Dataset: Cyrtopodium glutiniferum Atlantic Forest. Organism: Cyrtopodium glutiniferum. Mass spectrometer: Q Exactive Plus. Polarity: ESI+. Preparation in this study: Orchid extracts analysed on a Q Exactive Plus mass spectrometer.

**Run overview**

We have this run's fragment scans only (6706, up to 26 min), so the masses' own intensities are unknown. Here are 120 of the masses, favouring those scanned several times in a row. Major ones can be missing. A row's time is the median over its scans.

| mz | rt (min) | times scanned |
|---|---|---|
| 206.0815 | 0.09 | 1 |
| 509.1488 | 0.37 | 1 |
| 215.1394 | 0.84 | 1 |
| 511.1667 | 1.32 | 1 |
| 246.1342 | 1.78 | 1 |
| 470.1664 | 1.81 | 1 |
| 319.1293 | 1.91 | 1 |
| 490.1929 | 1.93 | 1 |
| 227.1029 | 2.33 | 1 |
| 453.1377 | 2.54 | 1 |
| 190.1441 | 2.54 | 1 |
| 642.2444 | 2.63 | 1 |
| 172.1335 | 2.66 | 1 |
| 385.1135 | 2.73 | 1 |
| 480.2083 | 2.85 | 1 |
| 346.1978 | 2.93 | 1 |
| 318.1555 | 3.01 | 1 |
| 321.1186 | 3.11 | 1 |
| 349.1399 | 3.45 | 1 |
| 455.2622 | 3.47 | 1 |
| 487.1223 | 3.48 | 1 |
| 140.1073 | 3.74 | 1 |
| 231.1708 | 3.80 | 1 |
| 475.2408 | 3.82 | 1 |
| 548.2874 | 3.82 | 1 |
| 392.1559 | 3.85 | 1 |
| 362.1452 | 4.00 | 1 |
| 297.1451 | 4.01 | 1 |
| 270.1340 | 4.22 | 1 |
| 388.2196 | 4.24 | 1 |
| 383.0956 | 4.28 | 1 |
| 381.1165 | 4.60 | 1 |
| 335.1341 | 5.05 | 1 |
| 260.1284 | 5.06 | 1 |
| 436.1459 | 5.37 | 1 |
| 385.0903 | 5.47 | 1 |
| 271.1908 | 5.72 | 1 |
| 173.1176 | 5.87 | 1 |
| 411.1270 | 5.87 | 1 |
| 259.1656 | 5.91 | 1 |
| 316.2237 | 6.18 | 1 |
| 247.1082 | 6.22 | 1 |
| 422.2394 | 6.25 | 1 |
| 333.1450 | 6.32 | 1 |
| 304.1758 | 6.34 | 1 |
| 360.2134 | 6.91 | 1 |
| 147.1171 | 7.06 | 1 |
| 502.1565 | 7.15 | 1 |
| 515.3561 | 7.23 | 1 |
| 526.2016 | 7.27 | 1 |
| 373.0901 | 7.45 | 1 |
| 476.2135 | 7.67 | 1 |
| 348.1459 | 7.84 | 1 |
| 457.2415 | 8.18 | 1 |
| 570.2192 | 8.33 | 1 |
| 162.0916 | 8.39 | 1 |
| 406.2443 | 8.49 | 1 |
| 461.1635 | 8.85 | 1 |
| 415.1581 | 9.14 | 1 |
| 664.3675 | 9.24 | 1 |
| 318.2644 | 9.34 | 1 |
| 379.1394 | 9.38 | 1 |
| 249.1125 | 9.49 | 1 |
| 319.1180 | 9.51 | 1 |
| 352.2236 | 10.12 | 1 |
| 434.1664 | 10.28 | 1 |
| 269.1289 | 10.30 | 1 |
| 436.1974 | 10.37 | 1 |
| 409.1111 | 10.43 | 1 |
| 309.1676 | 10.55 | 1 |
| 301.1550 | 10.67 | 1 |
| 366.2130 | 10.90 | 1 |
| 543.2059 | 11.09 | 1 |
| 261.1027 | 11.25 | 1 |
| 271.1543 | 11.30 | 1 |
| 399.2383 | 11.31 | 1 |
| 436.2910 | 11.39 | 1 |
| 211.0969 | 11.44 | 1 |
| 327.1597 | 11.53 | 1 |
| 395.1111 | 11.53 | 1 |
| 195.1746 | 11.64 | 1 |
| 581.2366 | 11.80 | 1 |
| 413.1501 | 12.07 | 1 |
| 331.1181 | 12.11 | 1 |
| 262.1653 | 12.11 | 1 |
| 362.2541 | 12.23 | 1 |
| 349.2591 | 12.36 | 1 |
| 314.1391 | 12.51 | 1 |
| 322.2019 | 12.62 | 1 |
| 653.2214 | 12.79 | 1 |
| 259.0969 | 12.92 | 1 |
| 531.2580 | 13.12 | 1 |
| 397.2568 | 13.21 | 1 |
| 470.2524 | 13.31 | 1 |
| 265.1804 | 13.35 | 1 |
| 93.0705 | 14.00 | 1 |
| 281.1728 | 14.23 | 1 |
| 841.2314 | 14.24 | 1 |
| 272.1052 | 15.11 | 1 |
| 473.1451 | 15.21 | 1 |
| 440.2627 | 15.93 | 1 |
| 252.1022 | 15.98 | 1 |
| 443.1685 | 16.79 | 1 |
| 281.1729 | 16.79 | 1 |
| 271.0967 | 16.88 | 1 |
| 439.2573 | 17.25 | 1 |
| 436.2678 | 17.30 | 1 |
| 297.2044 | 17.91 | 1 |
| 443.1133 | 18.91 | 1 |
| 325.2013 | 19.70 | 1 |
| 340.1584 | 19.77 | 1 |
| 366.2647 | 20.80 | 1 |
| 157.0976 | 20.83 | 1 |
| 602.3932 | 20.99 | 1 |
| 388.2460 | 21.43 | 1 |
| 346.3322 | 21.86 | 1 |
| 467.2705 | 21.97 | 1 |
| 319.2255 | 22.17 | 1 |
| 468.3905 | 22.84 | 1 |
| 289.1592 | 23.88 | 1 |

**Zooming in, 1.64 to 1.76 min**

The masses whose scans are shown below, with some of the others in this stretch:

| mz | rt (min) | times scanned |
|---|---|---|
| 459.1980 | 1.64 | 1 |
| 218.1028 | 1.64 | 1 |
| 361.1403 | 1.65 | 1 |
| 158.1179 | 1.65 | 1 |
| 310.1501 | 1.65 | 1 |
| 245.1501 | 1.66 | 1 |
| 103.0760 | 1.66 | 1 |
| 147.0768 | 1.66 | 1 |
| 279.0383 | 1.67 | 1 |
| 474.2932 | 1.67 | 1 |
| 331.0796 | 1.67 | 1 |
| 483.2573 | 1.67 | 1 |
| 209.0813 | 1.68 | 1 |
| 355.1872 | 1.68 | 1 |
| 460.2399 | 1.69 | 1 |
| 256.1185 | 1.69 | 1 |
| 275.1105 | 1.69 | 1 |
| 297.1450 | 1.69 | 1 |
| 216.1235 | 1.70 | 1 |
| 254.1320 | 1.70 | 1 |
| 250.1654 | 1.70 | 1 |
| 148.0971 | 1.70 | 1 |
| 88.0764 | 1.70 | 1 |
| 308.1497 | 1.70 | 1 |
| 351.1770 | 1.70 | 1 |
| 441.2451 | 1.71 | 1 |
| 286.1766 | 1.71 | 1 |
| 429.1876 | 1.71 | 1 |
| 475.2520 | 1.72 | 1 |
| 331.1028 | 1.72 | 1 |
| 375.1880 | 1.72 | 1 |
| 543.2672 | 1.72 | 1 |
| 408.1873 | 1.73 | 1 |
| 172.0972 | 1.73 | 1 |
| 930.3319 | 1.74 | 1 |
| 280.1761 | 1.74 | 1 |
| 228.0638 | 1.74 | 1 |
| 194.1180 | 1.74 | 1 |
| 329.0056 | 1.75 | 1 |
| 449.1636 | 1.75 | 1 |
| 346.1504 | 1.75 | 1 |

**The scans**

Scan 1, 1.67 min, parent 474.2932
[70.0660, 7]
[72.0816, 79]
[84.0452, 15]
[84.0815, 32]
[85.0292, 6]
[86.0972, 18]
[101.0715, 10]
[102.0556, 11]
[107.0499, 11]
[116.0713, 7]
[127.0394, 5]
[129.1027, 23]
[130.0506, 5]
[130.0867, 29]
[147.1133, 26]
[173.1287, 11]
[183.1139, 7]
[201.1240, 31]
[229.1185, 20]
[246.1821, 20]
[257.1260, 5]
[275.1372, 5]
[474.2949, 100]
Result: Ion C21H40N5O7+, likely [M+H]+ of C21H39N5O7; structure open. Class: Polypeptides.
Peak assignments: 70.0660: C4H8N+; 72.0816: C4H10N+; 84.0452: C4H6NO+; 84.0815: C5H10N+; 85.0292: C4H5O2+; 86.0972: C5H12N+; 101.0715: C4H9N2O+; 102.0556: C4H8NO2+; 107.0499: C7H7O+; 116.0713: C5H10NO2+; 127.0394: C6H7O3+; 129.1027: C6H13N2O+; 130.0506: C5H8NO3+; 130.0867: C6H12NO2+; 147.1133: C6H15N2O2+; 173.1287: C8H17N2O2+; 183.1139: C9H15N2O2+; 201.1240: C9H17N2O3+; 229.1185: C8H15N5O3+•; 246.1821: C11H24N3O3+; 257.1260: C10H17N4O4+; 275.1372: C10H19N4O5+; 474.2949: C21H40N5O7+ (precursor)

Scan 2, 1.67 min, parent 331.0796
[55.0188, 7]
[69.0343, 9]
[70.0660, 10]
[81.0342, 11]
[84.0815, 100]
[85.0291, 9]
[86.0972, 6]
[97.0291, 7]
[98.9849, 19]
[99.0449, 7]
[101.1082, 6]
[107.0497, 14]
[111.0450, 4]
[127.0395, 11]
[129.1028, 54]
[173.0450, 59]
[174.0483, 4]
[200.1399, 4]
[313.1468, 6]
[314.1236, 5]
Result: By mass alone: 129.1028 C6H13N2O+, 127.0395 C6H7O3+, 107.0497 C7H7O+, 101.1082 C5H13N2+, 99.0449 C5H7O2+, 97.0291 C5H5O2+, 86.0972 C5H12N+, 85.0291 C4H5O2+, 84.0815 C5H10N+, 81.0342 C5H5O+, 69.0343 C4H5O+.

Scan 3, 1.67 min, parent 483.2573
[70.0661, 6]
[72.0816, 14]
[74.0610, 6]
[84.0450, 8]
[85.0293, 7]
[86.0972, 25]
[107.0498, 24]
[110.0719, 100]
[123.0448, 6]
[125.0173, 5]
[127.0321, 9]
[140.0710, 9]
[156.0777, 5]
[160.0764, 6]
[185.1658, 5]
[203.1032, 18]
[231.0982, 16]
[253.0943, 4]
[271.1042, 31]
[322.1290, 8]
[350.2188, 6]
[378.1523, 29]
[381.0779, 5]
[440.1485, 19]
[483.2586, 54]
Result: Ion C21H35N6O7+, likely [M+H]+ of C21H34N6O7; structure open. Class: Polypeptides.
Peak assignments: 70.0661: C4H8N+; 72.0816: C4H10N+; 74.0610: C3H8NO+; 84.0450: C4H6NO+; 85.0293: C4H5O2+; 86.0972: C5H12N+; 107.0498: C7H7O+; 110.0719: C5H8N3+; 123.0448: C7H7O2+; 140.0710: C7H10NO2+; 156.0777: C6H10N3O2+; 160.0764: C10H10NO+; 185.1658: C10H21N2O+; 203.1032: C8H15N2O4+; 231.0982: C9H15N2O5+; 253.0943: C10H13N4O4+; 271.1042: C10H15N4O5+; 350.2188: C16H32NO7+; 483.2586: C21H35N6O7+ (precursor)

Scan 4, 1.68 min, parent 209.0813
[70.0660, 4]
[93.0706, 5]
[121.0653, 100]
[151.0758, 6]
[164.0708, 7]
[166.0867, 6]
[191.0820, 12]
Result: Ion formula C11H13O4+; adduct and structure open.
Peak assignments: 93.0706: C7H9+; 121.0653: C8H9O+ (loss of C3H4O3); 151.0758: C9H11O2+ (loss of C2H2O2)

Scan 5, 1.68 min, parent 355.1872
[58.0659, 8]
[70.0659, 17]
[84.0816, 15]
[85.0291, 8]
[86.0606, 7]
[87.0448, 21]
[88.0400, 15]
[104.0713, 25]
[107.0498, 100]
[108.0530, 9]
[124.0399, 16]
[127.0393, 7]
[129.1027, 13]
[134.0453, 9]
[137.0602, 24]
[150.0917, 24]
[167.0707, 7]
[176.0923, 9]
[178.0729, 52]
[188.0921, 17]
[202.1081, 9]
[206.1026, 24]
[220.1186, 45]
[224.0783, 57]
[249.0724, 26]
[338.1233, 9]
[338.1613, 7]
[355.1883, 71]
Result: By mass alone: 150.0917 C9H12NO+, 129.1027 C6H13N2O+, 127.0393 C6H7O3+, 124.0399 C6H6NO2+, 107.0498 C7H7O+, 104.0713 C4H10NO2+, 88.0400 C3H6NO2+, 87.0448 C4H7O2+, 86.0606 C4H8NO+, 85.0291 C4H5O2+, 84.0816 C5H10N+, 70.0659 C4H8N+, 58.0659 C3H8N+.

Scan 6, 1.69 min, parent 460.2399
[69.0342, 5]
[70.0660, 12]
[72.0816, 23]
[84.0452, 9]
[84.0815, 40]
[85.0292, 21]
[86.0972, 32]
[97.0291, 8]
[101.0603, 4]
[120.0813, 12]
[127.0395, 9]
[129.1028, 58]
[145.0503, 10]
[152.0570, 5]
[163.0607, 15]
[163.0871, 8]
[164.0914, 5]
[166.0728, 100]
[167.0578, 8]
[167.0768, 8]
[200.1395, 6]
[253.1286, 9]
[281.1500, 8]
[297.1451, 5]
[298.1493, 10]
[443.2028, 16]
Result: Best ion formula, uncertain: C18H38NO12+. Another ion of the same compound would help confirm this.
Peak assignments: 69.0342: C4H5O+; 70.0660: C4H8N+; 72.0816: C4H10N+; 84.0452: C4H6NO+; 84.0815: C5H10N+; 85.0292: C4H5O2+; 86.0972: C5H12N+; 97.0291: C5H5O2+; 101.0603: C5H9O2+; 120.0813: C8H10N+; 127.0395: C6H7O3+; 145.0503: C6H9O4+; 152.0570: C4H10NO5+; 163.0607: C6H11O5+; 166.0728: C5H12NO5+; 253.1286: C10H21O7+

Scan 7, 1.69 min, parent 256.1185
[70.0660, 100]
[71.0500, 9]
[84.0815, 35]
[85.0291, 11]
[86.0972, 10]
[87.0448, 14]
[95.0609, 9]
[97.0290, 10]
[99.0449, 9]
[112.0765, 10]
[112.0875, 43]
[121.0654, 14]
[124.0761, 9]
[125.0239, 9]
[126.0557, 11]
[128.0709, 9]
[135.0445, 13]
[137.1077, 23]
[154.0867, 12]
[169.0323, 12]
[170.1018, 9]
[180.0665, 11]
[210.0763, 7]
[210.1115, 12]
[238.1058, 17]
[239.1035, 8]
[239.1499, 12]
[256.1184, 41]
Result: Best ion formula, uncertain: C12H18NO5+.
Peak assignments: 70.0660: C4H8N+; 71.0500: C4H7O+; 84.0815: C5H10N+; 85.0291: C4H5O2+; 86.0972: C5H12N+; 87.0448: C4H7O2+; 97.0290: C5H5O2+; 99.0449: C5H7O2+; 112.0765: C6H10NO+; 121.0654: C8H9O+; 124.0761: C7H10NO+; 125.0239: C6H5O3+; 126.0557: C6H8NO2+; 128.0709: C6H10NO2+; 135.0445: C8H7O2+; 154.0867: C8H12NO2+; 180.0665: C9H10NO3+ (loss of C3H8O2); 210.0763: C10H12NO4+ (loss of C2H6O); 256.1184: C12H18NO5+ (precursor)

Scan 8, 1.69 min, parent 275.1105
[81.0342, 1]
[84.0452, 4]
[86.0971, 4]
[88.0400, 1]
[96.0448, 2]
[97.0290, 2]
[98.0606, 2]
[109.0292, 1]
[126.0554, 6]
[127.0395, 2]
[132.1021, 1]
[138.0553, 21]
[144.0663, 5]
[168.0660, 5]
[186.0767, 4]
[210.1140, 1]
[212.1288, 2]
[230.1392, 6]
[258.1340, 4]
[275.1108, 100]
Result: By mass alone: 168.0660 C8H10NO3+, 144.0663 C6H10NO3+, 138.0553 C7H8NO2+, 126.0554 C6H8NO2+, 98.0606 C5H8NO+, 97.0290 C5H5O2+, 96.0448 C5H6NO+, 86.0971 C5H12N+, 84.0452 C4H6NO+.

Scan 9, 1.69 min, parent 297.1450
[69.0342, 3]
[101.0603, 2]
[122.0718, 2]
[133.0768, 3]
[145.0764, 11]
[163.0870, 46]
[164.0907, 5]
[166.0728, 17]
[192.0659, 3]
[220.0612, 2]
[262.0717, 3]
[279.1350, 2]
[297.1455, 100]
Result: Ion C14H21N2O5+, likely [M+H]+ of C14H20N2O5; structure open. Class: Benzimidazoles.
Peak assignments: 69.0342: C4H5O+; 101.0603: C5H9O2+; 133.0768: C8H9N2+; 145.0764: C9H9N2+; 163.0870: C9H11N2O+; 166.0728: C5H12NO5+; 192.0659: C10H10NO3+; 220.0612: C11H10NO4+; 279.1350: C14H19N2O4+ (loss of H2O); 297.1455: C14H21N2O5+ (precursor)
Structure candidates for C14H20N2O5 [M+H]+, most likely first: OCCc1nc2ccccc2n1CC(O)C(O)C(O)CO (in silico) 0.17; something else 0.83

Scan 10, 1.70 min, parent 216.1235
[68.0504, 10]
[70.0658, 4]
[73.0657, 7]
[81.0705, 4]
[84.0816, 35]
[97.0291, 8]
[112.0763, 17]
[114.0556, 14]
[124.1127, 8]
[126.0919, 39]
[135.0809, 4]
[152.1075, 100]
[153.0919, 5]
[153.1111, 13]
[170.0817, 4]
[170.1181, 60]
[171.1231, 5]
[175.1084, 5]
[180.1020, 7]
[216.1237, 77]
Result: Ion C10H18NO4+, likely [M+H]+ of C10H17NO4; structure open.
Peak assignments: 68.0504: C4H6N+; 70.0658: C4H8N+; 73.0657: C4H9O+; 81.0705: C6H9+; 84.0816: C5H10N+; 97.0291: C5H5O2+; 112.0763: C6H10NO+; 114.0556: C5H8NO2+; 124.1127: C8H14N+ (loss of C2H4O4); 126.0919: C7H12NO+ (loss of C3H6O3); 135.0809: C9H11O+; 152.1075: C9H14NO+ (loss of CH2O2 + H2O); 153.0919: C9H13O2+ (loss of CH5NO2); 170.0817: C8H12NO3+ (loss of C2H6O); 170.1181: C9H16NO2+ (loss of CH2O2); 180.1020: C10H14NO2+ (loss of 2 H2O); 216.1237: C10H18NO4+ (precursor)

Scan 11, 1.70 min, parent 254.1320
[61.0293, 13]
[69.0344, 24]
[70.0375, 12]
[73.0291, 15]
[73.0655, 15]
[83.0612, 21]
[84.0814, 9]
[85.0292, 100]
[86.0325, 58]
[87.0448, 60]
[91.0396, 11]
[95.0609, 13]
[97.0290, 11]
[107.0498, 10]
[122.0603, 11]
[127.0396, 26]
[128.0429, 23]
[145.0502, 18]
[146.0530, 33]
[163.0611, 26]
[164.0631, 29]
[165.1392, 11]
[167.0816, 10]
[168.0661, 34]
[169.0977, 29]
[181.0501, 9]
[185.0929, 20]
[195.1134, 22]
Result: By mass alone: 165.1392 C10H17N2+, 122.0603 C7H8NO+, 107.0498 C7H7O+, 95.0609 C5H7N2+, 84.0814 C5H10N+, 83.0612 C4H7N2+, 73.0655 C4H9O+.

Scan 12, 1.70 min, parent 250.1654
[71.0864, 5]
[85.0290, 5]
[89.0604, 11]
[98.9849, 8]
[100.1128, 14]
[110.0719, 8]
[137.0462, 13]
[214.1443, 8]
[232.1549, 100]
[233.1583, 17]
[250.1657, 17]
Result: Ion C11H24NO5+, likely [M+H]+ of C11H23NO5; structure open. Class: Organooxygen compounds.
Peak assignments: 71.0864: C5H11+; 85.0290: C4H5O2+; 89.0604: C4H9O2+; 100.1128: C6H14N+; 214.1443: C11H20NO3+ (loss of 2 H2O); 232.1549: C11H22NO4+ (loss of H2O); 250.1657: C11H24NO5+ (precursor)

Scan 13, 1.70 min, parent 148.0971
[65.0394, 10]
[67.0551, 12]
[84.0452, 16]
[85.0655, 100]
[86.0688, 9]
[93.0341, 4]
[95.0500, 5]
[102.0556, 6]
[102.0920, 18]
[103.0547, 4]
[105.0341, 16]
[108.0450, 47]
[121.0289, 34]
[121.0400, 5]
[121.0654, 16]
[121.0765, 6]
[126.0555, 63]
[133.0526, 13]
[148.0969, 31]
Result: Ion formula C6H14NO3+; adduct and structure open.

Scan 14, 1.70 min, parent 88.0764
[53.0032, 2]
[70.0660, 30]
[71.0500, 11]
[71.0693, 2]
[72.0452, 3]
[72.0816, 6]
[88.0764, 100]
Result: Ion C4H10NO+, likely [M+H]+ of C4H9NO; structure open.
Peak assignments: 70.0660: C4H8N+ (loss of H2O); 71.0500: C4H7O+ (loss of NH3); 72.0452: C3H6NO+ (loss of CH4); 88.0764: C4H10NO+ (precursor)

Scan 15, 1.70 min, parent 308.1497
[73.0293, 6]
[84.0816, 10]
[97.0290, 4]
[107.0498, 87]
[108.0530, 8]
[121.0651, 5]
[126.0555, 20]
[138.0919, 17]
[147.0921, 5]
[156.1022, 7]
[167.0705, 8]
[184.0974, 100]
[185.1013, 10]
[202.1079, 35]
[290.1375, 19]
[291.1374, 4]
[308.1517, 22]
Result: Ion C16H22NO5+, likely [M+H]+ of C16H21NO5; structure open.
Peak assignments: 73.0293: C3H5O2+; 84.0816: C5H10N+; 97.0290: C5H5O2+; 107.0498: C7H7O+; 121.0651: C8H9O+; 126.0555: C6H8NO2+; 138.0919: C8H12NO+; 156.1022: C8H14NO2+; 167.0705: C9H11O3+; 184.0974: C9H14NO3+; 202.1079: C9H16NO4+; 308.1517: C16H22NO5+ (precursor)

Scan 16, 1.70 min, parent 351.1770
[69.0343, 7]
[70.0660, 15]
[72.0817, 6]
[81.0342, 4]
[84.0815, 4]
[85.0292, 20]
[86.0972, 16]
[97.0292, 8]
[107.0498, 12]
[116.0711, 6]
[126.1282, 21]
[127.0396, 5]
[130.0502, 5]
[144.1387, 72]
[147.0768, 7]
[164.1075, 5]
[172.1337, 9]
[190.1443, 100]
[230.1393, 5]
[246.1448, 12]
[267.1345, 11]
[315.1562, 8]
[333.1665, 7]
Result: Ion C14H27N2O8+, likely [M+H]+ of C14H26N2O8; structure open. Class: Carboxylic acids and derivatives.
Peak assignments: 69.0343: C4H5O+; 70.0660: C4H8N+; 72.0817: C4H10N+; 81.0342: C5H5O+; 84.0815: C5H10N+; 85.0292: C4H5O2+; 86.0972: C5H12N+; 97.0292: C5H5O2+; 107.0498: C7H7O+; 116.0711: C5H10NO2+; 126.1282: C8H16N+; 127.0396: C6H7O3+; 130.0502: C5H8NO3+; 144.1387: C8H18NO+; 147.0768: C5H11N2O3+; 164.1075: C10H14NO+; 172.1337: C9H18NO2+; 190.1443: C9H20NO3+; 230.1393: C11H20NO4+; 267.1345: C13H19N2O4+; 315.1562: C14H23N2O6+ (loss of 2 H2O); 333.1665: C14H25N2O7+ (loss of H2O)

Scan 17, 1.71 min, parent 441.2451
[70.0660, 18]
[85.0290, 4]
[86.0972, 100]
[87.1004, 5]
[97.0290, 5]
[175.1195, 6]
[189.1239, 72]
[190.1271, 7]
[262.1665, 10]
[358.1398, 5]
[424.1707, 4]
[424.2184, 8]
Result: Candidate ion formulas, none certain: C18H37N2O10+, score 0.76. If C18H37N2O10+: assigned product ions: 262.1665 C12H24NO5+, 189.1239 C8H17N2O3+, 97.0290 C5H5O2+, 86.0972 C5H12N+, 85.0290 C4H5O2+, 70.0660 C4H8N+.

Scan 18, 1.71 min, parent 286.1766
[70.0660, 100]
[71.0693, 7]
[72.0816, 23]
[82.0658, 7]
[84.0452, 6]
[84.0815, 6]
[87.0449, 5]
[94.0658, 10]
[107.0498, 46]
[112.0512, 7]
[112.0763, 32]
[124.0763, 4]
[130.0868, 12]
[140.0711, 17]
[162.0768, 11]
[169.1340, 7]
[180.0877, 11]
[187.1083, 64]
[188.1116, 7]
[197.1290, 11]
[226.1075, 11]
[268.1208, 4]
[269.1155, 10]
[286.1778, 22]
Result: Ion C13H24N3O4+, likely [M+H]+ of C13H23N3O4; structure open.
Peak assignments: 70.0660: C4H8N+; 72.0816: C4H10N+; 82.0658: C5H8N+; 84.0452: C4H6NO+; 84.0815: C5H10N+; 87.0449: C4H7O2+; 94.0658: C6H8N+; 107.0498: C7H7O+; 112.0512: C4H6N3O+; 112.0763: C6H10NO+; 124.0763: C7H10NO+; 130.0868: C6H12NO2+; 140.0711: C7H10NO2+; 162.0768: C6H12NO4+; 169.1340: C9H17N2O+; 187.1083: C8H15N2O3+ (loss of C5H9NO); 197.1290: C10H17N2O2+ (loss of C3H7NO2); 286.1778: C13H24N3O4+ (precursor)

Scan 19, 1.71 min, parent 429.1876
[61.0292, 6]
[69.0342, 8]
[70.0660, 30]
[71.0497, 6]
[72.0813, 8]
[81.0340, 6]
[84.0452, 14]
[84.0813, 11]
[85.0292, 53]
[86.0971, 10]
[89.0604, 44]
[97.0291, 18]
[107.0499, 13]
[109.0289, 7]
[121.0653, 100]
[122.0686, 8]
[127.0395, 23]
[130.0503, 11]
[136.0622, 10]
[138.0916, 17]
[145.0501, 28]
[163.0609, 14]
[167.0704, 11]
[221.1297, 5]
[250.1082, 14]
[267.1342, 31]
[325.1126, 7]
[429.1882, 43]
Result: Ion C19H29N2O9+, likely [M+H]+ of C19H28N2O9; structure open. This scan alone may not settle the call.
Peak assignments: 61.0292: C2H5O2+; 69.0342: C4H5O+; 70.0660: C4H8N+; 71.0497: C4H7O+; 72.0813: C4H10N+; 81.0340: C5H5O+; 84.0452: C4H6NO+; 84.0813: C5H10N+; 85.0292: C4H5O2+; 86.0971: C5H12N+; 89.0604: C4H9O2+; 97.0291: C5H5O2+; 107.0499: C7H7O+; 109.0289: C6H5O2+; 121.0653: C8H9O+; 127.0395: C6H7O3+; 130.0503: C5H8NO3+; 138.0916: C8H12NO+; 145.0501: C6H9O4+; 163.0609: C6H11O5+; 167.0704: C9H11O3+; 221.1297: C12H17N2O2+; 250.1082: C13H16NO4+; 429.1882: C19H29N2O9+ (precursor)

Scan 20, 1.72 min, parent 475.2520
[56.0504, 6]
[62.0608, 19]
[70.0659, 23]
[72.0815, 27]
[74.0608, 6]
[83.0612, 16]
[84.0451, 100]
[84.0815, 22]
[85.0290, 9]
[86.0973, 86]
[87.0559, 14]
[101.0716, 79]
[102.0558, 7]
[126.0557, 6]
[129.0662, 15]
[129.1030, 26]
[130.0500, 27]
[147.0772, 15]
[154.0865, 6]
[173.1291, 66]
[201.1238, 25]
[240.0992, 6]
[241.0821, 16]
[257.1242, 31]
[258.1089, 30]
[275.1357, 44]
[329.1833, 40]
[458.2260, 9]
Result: Ion C19H35N6O8+, likely [M+H]+ of C19H34N6O8; structure open. Class: Polypeptides.
Peak assignments: 56.0504: C3H6N+; 62.0608: C2H8NO+; 70.0659: C4H8N+; 72.0815: C4H10N+; 74.0608: C3H8NO+; 83.0612: C4H7N2+; 84.0451: C4H6NO+; 84.0815: C5H10N+; 85.0290: C4H5O2+; 86.0973: C5H12N+; 87.0559: C3H7N2O+; 101.0716: C4H9N2O+; 102.0558: C4H8NO2+; 126.0557: C6H8NO2+; 129.0662: C5H9N2O2+; 129.1030: C6H13N2O+; 130.0500: C5H8NO3+; 147.0772: C5H11N2O3+; 154.0865: C8H12NO2+; 173.1291: C8H17N2O2+; 201.1238: C9H17N2O3+; 240.0992: C10H14N3O4+; 241.0821: C8H11N5O4+•; 257.1242: C9H21O8+; 258.1089: C10H16N3O5+; 275.1357: C10H19N4O5+; 329.1833: C14H25N4O5+; 458.2260: C19H32N5O8+ (loss of NH3)

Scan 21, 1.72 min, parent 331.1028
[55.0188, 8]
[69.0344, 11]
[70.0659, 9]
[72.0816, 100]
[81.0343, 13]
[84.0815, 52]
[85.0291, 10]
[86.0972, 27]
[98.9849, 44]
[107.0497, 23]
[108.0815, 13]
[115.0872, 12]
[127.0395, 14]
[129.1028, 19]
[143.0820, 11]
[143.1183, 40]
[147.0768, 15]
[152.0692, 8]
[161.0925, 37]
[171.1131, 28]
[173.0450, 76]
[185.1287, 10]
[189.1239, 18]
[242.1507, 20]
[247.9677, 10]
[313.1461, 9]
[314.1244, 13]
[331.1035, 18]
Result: By mass alone: 161.0925 C6H13N2O3+, 147.0768 C5H11N2O3+, 143.0820 C6H11N2O2+, 129.1028 C6H13N2O+, 127.0395 C6H7O3+, 115.0872 C5H11N2O+, 108.0815 C7H10N+, 107.0497 C7H7O+, 86.0972 C5H12N+, 85.0291 C4H5O2+, 84.0815 C5H10N+, 81.0343 C5H5O+, 72.0816 C4H10N+, 70.0659 C4H8N+.

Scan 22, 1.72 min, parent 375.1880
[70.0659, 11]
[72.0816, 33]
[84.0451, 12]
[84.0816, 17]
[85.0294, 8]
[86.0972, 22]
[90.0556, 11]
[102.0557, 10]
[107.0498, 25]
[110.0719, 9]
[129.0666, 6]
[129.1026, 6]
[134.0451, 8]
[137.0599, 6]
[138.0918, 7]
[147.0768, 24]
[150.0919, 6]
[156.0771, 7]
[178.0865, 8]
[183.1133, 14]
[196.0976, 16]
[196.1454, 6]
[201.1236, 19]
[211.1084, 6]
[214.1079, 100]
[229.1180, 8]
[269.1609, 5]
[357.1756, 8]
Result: Best ion formula, uncertain: C15H27N4O7+.
Peak assignments: 70.0659: C4H8N+; 72.0816: C4H10N+; 84.0451: C4H6NO+; 84.0816: C5H10N+; 85.0294: C4H5O2+; 86.0972: C5H12N+; 90.0556: C3H8NO2+; 102.0557: C4H8NO2+; 107.0498: C7H7O+; 110.0719: C5H8N3+; 129.0666: C5H9N2O2+; 129.1026: C6H13N2O+; 134.0451: C4H8NO4+; 137.0599: C8H9O2+; 138.0918: C8H12NO+; 147.0768: C5H11N2O3+; 150.0919: C9H12NO+; 156.0771: C6H10N3O2+; 178.0865: C10H12NO2+; 183.1133: C9H15N2O2+; 196.0976: C10H14NO3+; 196.1454: C10H18N3O+; 201.1236: C9H17N2O3+; 211.1084: C10H15N2O3+; 214.1079: C10H16NO4+; 269.1609: C11H25O7+

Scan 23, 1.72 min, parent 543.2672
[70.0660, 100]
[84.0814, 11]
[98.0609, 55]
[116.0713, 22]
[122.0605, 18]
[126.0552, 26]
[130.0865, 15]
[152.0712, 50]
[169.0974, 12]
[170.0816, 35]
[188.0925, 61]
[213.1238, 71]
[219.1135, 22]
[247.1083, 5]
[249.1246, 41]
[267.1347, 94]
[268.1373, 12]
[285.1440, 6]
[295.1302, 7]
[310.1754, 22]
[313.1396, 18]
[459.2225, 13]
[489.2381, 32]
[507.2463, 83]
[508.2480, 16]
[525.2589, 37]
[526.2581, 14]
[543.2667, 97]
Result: Mass differences fit H2O to 525.2589, 3 H2O to 489.2381. By mass alone: 170.0816 C8H12NO3+, 152.0712 C8H10NO2+, 130.0865 C6H12NO2+, 126.0552 C6H8NO2+, 122.0605 C7H8NO+, 116.0713 C5H10NO2+, 98.0609 C5H8NO+, 84.0814 C5H10N+, 70.0660 C4H8N+. Candidate ion formulas, none certain: C24H39N4O10+, score 0.45.

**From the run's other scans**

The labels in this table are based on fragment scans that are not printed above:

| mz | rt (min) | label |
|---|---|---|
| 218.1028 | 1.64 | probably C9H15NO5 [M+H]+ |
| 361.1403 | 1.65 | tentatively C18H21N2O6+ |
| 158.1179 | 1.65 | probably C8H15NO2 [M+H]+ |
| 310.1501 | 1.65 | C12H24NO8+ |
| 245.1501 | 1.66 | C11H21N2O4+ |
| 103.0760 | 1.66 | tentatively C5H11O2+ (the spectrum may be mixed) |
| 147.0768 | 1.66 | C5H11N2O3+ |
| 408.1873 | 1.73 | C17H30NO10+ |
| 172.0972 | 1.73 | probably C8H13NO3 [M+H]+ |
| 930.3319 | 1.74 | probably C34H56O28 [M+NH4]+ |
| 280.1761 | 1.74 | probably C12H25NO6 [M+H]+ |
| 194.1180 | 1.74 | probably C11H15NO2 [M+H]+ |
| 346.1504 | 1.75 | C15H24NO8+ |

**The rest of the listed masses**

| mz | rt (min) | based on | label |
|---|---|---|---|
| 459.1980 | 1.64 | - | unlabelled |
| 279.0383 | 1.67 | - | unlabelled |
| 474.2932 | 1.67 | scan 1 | probably C21H39N5O7 [M+H]+ |
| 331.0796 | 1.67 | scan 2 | unlabelled |
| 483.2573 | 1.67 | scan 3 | probably C21H34N6O7 [M+H]+ |
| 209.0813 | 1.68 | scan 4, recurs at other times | C11H13O4+ (perhaps background, or a peak's tail) |
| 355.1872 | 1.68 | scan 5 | unlabelled |
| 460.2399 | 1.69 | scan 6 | tentatively C18H38NO12+ |
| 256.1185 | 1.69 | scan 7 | tentatively C12H18NO5+ |
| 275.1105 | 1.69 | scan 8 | unlabelled |
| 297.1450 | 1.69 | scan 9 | probably C14H20N2O5 [M+H]+ |
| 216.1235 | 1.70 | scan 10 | probably C10H17NO4 [M+H]+ |
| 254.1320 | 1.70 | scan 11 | unlabelled |
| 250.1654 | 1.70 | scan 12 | probably C11H23NO5 [M+H]+ |
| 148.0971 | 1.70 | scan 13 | probably C6H14NO3+ |
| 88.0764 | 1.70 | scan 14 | probably C4H9NO [M+H]+ |
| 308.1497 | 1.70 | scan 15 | probably C16H21NO5 [M+H]+ |
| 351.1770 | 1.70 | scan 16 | probably C14H26N2O8 [M+H]+ |
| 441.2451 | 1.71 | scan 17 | unlabelled |
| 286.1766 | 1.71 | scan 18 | probably C13H23N3O4 [M+H]+ |
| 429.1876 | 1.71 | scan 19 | probably C19H28N2O9 [M+H]+ |
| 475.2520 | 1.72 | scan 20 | probably C19H34N6O8 [M+H]+ |
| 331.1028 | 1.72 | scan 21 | unlabelled |
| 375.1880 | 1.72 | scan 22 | tentatively C15H27N4O7+ |
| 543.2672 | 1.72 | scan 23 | unlabelled |
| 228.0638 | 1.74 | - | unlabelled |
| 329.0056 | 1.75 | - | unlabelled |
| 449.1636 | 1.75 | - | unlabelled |